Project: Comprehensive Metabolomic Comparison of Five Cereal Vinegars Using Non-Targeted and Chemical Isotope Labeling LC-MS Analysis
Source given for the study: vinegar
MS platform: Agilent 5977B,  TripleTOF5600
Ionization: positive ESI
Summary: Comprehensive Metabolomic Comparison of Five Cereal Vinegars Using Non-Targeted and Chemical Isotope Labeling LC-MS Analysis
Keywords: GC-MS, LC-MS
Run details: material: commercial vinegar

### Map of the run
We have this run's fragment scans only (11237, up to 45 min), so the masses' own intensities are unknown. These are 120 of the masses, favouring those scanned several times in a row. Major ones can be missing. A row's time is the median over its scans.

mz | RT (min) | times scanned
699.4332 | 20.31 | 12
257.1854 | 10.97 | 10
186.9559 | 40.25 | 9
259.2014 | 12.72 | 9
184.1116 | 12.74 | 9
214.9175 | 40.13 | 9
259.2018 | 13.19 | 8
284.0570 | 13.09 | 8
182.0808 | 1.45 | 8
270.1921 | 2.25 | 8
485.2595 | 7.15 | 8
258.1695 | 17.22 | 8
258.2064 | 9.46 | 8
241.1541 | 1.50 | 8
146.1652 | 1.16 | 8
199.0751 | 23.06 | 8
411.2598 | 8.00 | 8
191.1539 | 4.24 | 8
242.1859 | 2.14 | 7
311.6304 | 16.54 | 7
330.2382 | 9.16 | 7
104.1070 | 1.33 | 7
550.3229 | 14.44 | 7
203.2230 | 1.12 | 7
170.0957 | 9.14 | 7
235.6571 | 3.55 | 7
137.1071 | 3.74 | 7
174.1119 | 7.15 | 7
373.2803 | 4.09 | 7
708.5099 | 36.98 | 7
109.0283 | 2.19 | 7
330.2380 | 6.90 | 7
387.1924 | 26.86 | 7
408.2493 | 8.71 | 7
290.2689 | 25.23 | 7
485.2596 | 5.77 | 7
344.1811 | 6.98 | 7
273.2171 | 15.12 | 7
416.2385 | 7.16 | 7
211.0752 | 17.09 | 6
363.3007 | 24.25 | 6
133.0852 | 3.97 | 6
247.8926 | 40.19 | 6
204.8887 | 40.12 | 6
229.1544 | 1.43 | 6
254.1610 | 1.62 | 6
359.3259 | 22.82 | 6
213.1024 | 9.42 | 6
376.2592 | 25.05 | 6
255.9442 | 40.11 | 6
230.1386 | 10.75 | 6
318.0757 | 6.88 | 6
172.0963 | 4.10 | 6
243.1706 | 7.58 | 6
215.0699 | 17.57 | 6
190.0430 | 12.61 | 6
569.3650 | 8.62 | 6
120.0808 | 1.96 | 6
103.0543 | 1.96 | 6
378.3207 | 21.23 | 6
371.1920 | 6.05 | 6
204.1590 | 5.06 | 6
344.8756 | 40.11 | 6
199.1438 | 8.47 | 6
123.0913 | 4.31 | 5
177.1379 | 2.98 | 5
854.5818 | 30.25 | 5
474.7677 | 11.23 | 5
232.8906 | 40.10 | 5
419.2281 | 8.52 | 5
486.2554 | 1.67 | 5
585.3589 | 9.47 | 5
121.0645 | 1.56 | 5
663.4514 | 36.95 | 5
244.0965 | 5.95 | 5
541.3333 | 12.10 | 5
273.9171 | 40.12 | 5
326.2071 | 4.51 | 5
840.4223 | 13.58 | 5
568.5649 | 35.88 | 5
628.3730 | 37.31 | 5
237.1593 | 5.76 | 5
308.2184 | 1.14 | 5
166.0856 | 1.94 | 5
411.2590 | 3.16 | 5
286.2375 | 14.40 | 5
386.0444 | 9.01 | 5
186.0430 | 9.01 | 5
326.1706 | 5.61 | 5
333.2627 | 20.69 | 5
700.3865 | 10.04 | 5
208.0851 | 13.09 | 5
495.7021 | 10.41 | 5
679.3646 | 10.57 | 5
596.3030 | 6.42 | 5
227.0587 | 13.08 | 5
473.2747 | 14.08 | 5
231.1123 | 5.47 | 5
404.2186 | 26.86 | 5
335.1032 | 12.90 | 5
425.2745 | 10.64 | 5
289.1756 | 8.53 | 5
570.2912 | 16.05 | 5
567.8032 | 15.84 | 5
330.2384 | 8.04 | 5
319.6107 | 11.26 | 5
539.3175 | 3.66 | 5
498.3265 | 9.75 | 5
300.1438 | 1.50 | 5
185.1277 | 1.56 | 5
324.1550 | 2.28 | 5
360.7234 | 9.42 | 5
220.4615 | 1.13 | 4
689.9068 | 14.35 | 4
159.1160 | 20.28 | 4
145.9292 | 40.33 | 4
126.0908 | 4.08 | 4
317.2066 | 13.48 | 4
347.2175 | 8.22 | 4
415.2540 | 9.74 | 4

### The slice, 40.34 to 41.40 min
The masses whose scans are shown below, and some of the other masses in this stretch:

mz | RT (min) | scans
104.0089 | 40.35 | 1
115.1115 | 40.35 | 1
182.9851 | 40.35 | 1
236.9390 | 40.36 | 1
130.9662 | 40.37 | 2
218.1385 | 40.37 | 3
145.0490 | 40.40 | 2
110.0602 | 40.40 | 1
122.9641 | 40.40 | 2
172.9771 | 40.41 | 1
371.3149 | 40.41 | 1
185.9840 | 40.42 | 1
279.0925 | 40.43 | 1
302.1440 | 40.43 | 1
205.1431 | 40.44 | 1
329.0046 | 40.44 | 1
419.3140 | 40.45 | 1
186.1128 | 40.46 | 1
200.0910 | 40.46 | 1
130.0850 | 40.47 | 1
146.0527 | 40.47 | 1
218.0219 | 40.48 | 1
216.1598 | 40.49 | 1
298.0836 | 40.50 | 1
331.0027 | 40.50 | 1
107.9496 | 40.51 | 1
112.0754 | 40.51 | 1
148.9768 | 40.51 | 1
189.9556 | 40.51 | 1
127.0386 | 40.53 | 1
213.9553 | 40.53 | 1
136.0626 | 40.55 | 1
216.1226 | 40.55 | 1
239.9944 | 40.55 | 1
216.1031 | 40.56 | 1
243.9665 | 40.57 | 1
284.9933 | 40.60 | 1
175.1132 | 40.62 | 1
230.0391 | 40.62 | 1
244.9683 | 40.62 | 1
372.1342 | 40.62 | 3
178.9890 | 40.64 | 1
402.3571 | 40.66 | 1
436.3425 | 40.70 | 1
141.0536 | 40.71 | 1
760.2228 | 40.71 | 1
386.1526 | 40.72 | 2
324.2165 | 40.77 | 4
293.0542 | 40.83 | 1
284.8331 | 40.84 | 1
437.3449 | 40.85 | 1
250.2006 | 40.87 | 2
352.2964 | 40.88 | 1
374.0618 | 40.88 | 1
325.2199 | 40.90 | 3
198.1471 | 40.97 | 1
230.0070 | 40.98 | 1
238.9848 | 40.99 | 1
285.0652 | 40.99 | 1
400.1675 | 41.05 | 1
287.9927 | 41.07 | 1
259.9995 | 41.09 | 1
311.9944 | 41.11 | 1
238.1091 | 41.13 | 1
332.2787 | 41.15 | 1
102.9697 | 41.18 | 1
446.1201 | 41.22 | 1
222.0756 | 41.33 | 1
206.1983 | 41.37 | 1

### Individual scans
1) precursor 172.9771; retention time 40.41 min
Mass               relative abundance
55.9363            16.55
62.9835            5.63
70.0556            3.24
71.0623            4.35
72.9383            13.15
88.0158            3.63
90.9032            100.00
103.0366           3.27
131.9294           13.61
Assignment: Reads as inorganic or metal-containing ion. (p = 0.80)

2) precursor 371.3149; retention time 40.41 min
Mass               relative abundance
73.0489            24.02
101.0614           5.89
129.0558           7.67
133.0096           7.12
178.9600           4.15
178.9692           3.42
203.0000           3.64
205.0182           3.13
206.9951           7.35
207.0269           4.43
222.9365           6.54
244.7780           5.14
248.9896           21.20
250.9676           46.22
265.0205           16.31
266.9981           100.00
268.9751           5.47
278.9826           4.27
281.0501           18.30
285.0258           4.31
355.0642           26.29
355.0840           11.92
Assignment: Reads as siloxane background ion. (p = 0.95)

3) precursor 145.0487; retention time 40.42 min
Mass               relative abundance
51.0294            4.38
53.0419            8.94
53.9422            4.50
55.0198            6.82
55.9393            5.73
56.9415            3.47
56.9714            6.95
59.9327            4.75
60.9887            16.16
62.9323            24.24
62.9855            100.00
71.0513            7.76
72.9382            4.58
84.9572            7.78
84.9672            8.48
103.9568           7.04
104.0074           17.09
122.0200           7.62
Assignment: The ion is C6H9O4+. Some main peaks are unassigned, so the spectrum may be mixed.

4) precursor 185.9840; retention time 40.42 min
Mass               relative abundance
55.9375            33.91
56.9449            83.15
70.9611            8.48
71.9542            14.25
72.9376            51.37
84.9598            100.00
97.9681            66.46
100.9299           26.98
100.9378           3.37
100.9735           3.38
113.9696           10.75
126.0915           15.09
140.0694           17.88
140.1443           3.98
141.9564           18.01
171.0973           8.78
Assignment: Reads as inorganic or metal-containing ion. (p = 0.80)

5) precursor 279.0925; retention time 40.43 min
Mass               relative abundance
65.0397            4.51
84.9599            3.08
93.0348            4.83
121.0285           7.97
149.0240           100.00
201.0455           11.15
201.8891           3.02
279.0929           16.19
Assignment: The ion is C18H16OP+. Some main peaks are unassigned, so the spectrum may be mixed.

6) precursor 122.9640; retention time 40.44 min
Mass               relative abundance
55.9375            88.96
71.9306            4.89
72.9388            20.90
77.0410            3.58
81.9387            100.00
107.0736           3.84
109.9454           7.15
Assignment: Reads as inorganic or metal-containing ion. (p = 0.80)

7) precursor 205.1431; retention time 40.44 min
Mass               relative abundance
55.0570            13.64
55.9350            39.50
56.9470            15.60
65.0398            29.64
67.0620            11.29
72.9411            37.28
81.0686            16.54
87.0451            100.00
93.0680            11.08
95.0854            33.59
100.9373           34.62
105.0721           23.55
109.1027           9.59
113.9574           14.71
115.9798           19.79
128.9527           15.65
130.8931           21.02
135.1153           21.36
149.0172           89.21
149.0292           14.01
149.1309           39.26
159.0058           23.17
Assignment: Ion C10H21O4+, likely [M+H]+ of C10H20O4; structure open. Some main peaks are unassigned, so the spectrum may be mixed.

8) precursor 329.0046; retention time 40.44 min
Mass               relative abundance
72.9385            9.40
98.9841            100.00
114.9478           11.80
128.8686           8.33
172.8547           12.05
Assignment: Ranked ion formulas (unconfirmed): C12H10O9P+, score 0.10.

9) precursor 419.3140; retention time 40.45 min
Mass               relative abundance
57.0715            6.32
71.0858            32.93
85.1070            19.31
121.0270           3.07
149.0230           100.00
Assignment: Ion C26H43O4+, likely [M+H]+ of C26H42O4; structure open. (p = 0.75). Class: Benzene and substituted derivatives.
Ranked candidates for C26H42O4 [M+H]+: 0.26 Diisononyl phthalate, CC(C)CCCCCCOC(=O)c1ccccc1C(=O)OCCCCCCC(C)C; 0.05 Octyl decyl phthalate, CCCCCCCCCCOC(=O)c1ccccc1C(=O)OCCCCCCCC; 0.04 Dinonyl phthalate, CCCCCCCCCOC(=O)c1ccccc1C(=O)OCCCCCCCCC; 0.65 none of these
Peak assignments: 149.0230 C8H5O3+; 71.0858 C5H11+

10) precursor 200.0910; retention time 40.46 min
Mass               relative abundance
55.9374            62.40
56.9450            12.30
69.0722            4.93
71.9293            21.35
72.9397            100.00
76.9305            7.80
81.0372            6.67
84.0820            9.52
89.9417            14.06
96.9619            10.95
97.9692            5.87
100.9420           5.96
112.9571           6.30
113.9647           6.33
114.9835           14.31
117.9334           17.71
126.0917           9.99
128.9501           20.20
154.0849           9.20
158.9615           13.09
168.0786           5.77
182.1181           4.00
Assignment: Ion formula probably C9H14NO4+. The call may need more than this one scan. Some main peaks are unassigned, so the spectrum may be mixed.

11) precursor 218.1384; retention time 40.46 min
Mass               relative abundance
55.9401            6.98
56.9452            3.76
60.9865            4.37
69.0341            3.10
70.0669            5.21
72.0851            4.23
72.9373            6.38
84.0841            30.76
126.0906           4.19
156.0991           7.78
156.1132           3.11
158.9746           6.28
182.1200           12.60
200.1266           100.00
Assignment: The ion is C10H20NO4+. This scan alone may not settle the call.

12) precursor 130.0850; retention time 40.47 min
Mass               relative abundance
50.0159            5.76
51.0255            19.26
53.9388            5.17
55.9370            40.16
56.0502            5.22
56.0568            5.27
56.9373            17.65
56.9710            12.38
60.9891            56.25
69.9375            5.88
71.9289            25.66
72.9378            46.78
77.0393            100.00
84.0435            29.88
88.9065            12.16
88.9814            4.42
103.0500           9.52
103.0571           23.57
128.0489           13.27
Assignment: Ion formula probably C6H12NO2+. This ion alone may not settle the call. Some main peaks are unassigned, so the spectrum may be mixed.

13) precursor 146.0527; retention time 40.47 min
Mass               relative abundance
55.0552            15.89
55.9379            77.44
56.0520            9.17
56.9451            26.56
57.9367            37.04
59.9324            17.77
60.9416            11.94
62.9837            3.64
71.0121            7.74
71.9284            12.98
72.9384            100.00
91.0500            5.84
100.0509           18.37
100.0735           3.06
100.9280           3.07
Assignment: Ion formula probably C6H9O4+. The selected precursor is its M+1 isotope peak.

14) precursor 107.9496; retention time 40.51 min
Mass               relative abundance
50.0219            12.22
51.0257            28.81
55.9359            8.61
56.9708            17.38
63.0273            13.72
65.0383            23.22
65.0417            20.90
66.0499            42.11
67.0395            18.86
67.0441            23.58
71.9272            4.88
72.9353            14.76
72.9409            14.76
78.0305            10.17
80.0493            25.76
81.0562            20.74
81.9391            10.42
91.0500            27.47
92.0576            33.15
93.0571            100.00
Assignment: Unassigned.

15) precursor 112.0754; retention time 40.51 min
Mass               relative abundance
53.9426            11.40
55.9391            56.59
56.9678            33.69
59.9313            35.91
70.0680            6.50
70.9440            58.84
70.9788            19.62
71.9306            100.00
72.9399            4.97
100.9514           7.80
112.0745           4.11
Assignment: Ion formula probably C6H10NO+. Some main peaks are unassigned, so the spectrum may be mixed.

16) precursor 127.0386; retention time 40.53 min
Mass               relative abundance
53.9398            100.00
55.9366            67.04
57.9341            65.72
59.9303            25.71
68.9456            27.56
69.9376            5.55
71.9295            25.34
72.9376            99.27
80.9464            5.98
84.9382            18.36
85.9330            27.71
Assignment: Reads as inorganic or metal-containing ion. (p = 0.80)

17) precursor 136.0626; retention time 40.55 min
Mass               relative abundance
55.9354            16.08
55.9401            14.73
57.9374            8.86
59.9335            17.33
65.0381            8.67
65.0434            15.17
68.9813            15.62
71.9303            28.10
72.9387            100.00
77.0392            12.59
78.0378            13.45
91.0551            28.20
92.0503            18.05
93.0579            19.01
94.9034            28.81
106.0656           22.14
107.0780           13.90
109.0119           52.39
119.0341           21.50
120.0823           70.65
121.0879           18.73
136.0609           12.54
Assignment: Precursor loses HNCO to 93.0579. Fragments with one fitting formula: 106.0656 C7H8N+, 92.0503 C6H6N+, 91.0551 C7H7+, 77.0392 C6H5+, 65.0381 C5H5+.

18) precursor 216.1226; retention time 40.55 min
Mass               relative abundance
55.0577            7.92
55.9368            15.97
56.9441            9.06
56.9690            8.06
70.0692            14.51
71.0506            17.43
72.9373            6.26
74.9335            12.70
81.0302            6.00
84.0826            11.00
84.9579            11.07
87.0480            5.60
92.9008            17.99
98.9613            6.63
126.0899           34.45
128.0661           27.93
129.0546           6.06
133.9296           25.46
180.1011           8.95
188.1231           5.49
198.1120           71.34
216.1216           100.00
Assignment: Precursor loses H2O to 198.1120.

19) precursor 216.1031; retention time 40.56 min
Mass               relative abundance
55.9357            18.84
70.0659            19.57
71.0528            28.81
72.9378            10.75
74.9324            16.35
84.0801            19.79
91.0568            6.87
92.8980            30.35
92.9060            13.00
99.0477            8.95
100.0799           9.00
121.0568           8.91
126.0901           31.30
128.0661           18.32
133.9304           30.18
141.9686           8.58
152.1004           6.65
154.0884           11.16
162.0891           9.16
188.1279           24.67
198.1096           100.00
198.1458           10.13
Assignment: Fragments with one fitting formula: 84.0801 C5H10N+, 70.0659 C4H8N+.

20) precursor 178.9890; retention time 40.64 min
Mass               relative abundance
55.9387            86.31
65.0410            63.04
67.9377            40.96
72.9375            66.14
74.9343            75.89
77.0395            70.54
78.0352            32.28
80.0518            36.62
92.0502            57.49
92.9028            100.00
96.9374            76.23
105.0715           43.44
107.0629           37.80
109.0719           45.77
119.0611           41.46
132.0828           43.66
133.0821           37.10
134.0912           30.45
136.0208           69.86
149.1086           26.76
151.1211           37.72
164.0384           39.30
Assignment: No annotation.

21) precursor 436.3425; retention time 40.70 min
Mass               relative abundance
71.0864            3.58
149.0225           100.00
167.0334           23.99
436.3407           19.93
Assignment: Ion C26H46NO4+, likely [M+NH4]+ of C26H42O4; structure open. (p = 0.93). Class: Benzene and substituted derivatives.
Ranked candidates for C26H42O4 [M+NH4]+: 0.11 Dinonyl phthalate, CCCCCCCCCOC(=O)c1ccccc1C(=O)OCCCCCCCCC; 0.05 Octyl decyl phthalate, CCCCCCCCCCOC(=O)c1ccccc1C(=O)OCCCCCCCC; 0.04 1-O-heptyl 2-O-undecyl benzene-1,2-dicarboxylate, CCCCCCCCCCCOC(=O)c1ccccc1C(=O)OCCCCCCC; 0.03 bis(2-ethylheptyl) benzene-1,2-dicarboxylate, CCCCCC(CC)COC(=O)c1ccccc1C(=O)OCC(CC)CCCCC; 0.77 none of these
Peak assignments: 436.3407 precursor; 167.0334 C8H7O4+; 149.0225 C8H5O3+

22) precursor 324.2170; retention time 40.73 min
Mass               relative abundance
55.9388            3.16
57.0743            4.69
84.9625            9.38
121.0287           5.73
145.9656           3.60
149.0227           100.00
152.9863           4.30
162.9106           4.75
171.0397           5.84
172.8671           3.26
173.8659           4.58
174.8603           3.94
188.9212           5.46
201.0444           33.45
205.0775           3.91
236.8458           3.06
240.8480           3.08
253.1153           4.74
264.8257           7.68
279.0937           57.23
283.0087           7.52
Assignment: Ion C18H30NO4+, likely [M+NH4]+ of C18H26O4; structure open. (p = 0.80). Class: Benzene and substituted derivatives.
Peak assignments: 149.0227 C8H5O3+; 121.0287 C7H5O2+

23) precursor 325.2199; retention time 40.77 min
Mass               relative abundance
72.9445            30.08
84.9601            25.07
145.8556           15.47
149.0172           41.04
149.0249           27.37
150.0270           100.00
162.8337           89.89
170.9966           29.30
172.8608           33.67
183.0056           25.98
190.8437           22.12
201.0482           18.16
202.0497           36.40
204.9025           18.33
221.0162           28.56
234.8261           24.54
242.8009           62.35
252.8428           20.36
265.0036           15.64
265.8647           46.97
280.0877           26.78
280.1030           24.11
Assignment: Ion formula probably C18H30NO4+. The selected precursor is its M+1 isotope peak.

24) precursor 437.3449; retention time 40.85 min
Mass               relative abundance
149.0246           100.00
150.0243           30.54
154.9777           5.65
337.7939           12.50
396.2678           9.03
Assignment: Ion formula probably C26H46NO4+. The selected precursor is its M+1 isotope peak. (p = 0.69)

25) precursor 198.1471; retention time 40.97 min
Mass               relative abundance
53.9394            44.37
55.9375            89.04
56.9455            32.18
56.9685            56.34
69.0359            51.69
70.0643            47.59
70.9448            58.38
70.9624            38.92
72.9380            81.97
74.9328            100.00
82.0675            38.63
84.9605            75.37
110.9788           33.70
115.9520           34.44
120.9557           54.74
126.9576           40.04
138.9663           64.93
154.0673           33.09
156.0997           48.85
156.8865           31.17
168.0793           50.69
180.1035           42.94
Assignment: Fragments with one fitting formula: 70.0643 C4H8N+.

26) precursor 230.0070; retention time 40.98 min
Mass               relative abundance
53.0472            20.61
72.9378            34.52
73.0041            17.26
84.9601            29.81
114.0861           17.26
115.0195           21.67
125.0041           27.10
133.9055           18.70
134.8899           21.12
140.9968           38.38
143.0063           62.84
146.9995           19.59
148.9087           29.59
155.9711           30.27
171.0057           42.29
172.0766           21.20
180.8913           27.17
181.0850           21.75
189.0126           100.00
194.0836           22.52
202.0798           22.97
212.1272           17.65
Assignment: No annotation.

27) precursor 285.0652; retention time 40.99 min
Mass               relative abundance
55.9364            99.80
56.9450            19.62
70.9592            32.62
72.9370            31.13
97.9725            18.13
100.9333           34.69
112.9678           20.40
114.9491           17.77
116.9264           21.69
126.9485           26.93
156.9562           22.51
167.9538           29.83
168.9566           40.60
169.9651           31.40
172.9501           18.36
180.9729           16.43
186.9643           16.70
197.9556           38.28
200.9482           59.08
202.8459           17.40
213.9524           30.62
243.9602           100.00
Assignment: Unknown.

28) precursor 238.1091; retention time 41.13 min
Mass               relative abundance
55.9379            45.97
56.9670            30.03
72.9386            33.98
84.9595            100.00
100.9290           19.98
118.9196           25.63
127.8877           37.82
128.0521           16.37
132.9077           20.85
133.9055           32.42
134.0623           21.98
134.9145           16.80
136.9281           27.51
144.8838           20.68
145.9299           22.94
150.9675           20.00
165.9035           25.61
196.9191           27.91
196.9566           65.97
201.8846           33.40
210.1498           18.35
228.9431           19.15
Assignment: No annotation.

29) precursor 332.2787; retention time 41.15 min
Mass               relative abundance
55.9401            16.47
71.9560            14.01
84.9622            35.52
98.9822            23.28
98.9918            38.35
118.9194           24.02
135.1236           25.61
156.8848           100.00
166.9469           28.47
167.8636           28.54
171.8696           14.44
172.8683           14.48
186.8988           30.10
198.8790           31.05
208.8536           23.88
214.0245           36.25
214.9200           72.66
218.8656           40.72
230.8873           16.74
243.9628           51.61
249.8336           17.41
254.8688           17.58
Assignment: Ion formula probably C18H38NO4+. Some main peaks are unassigned, so the spectrum may be mixed.

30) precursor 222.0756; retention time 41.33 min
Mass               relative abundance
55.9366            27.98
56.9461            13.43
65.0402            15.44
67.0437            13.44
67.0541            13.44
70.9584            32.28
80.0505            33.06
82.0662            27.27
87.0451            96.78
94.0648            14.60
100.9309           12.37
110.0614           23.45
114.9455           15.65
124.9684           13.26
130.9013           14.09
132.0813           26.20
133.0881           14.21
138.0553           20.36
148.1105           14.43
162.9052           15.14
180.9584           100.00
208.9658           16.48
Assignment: Fragments with one fitting formula: 132.0813 C9H10N+, 94.0648 C6H8N+, 87.0451 C4H7O2+, 82.0662 C5H8N+, 80.0505 C5H6N+, 67.0541 C5H7+.

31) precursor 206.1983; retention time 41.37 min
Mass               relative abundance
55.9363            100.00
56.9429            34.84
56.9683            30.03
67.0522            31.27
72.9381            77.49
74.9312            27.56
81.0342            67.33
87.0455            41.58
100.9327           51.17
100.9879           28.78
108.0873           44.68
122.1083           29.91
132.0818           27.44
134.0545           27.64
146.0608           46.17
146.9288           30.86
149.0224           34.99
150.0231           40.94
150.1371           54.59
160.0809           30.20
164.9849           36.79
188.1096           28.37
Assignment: Precursor loses C4H8 to 150.1371.

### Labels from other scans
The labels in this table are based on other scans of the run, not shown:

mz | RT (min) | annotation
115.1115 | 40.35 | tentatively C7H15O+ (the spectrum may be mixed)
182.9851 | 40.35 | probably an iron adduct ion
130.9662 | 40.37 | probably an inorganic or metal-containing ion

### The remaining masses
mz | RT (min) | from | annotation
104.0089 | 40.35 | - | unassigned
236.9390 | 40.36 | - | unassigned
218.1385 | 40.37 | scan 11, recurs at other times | probably C10H20NO4+ (perhaps background, or a peak's tail)
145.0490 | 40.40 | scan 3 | probably C6H9O4+ (the spectrum may be mixed)
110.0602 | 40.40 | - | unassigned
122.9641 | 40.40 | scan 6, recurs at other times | probably an inorganic or metal-containing ion (perhaps background, or a peak's tail)
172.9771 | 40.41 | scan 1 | probably an inorganic or metal-containing ion
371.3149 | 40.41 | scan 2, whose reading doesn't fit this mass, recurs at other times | unassigned (perhaps background, or a peak's tail)
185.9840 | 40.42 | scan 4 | probably an inorganic or metal-containing ion
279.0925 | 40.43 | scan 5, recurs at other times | probably C18H16OP+ (the spectrum may be mixed) (perhaps background, or a peak's tail)
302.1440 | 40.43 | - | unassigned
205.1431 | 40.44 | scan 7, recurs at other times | probably C10H20O4 [M+H]+ (the spectrum may be mixed) (perhaps background, or a peak's tail)
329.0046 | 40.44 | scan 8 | unassigned
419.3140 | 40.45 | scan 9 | probably C26H42O4 [M+H]+
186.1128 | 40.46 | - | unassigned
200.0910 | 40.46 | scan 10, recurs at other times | tentatively C9H14NO4+ (the spectrum may be mixed) (perhaps background, or a peak's tail)
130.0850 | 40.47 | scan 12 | tentatively C6H12NO2+ (the spectrum may be mixed)
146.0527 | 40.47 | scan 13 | perhaps an isotope peak of C6H9O4+
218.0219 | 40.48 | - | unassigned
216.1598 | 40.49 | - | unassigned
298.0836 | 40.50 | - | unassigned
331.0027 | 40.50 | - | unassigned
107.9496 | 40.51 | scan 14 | unassigned
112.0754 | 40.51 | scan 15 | tentatively C6H10NO+ (the spectrum may be mixed)
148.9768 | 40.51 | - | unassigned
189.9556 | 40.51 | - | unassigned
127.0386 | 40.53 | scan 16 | probably an inorganic or metal-containing ion
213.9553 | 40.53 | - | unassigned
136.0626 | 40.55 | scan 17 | unassigned
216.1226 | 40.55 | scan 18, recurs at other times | unassigned (perhaps background, or a peak's tail)
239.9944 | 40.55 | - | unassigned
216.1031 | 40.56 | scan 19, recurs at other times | unassigned (perhaps background, or a peak's tail)
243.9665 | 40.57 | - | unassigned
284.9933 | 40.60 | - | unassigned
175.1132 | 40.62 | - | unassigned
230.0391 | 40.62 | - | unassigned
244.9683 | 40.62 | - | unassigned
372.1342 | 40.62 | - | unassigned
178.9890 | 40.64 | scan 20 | unassigned
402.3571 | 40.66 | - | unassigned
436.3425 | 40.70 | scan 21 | probably C26H42O4 [M+NH4]+
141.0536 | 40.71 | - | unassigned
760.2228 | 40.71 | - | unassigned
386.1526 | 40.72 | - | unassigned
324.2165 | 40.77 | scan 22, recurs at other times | probably C18H26O4 [M+NH4]+ (perhaps background, or a peak's tail)
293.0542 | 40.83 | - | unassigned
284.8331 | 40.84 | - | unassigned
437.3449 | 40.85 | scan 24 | perhaps an isotope peak of C26H46NO4+
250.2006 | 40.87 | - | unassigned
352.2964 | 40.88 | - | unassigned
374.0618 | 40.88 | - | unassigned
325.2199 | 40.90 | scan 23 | perhaps an isotope peak of C18H30NO4+
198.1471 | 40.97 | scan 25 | unassigned
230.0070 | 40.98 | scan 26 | unassigned
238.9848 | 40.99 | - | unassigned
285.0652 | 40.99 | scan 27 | unassigned
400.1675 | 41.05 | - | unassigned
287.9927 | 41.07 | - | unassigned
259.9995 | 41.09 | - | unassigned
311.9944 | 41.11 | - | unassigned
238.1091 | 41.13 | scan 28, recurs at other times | unassigned (perhaps background, or a peak's tail)
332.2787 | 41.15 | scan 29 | tentatively C18H38NO4+ (the spectrum may be mixed)
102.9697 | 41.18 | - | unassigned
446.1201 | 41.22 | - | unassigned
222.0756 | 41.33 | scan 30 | unassigned
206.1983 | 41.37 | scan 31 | unassigned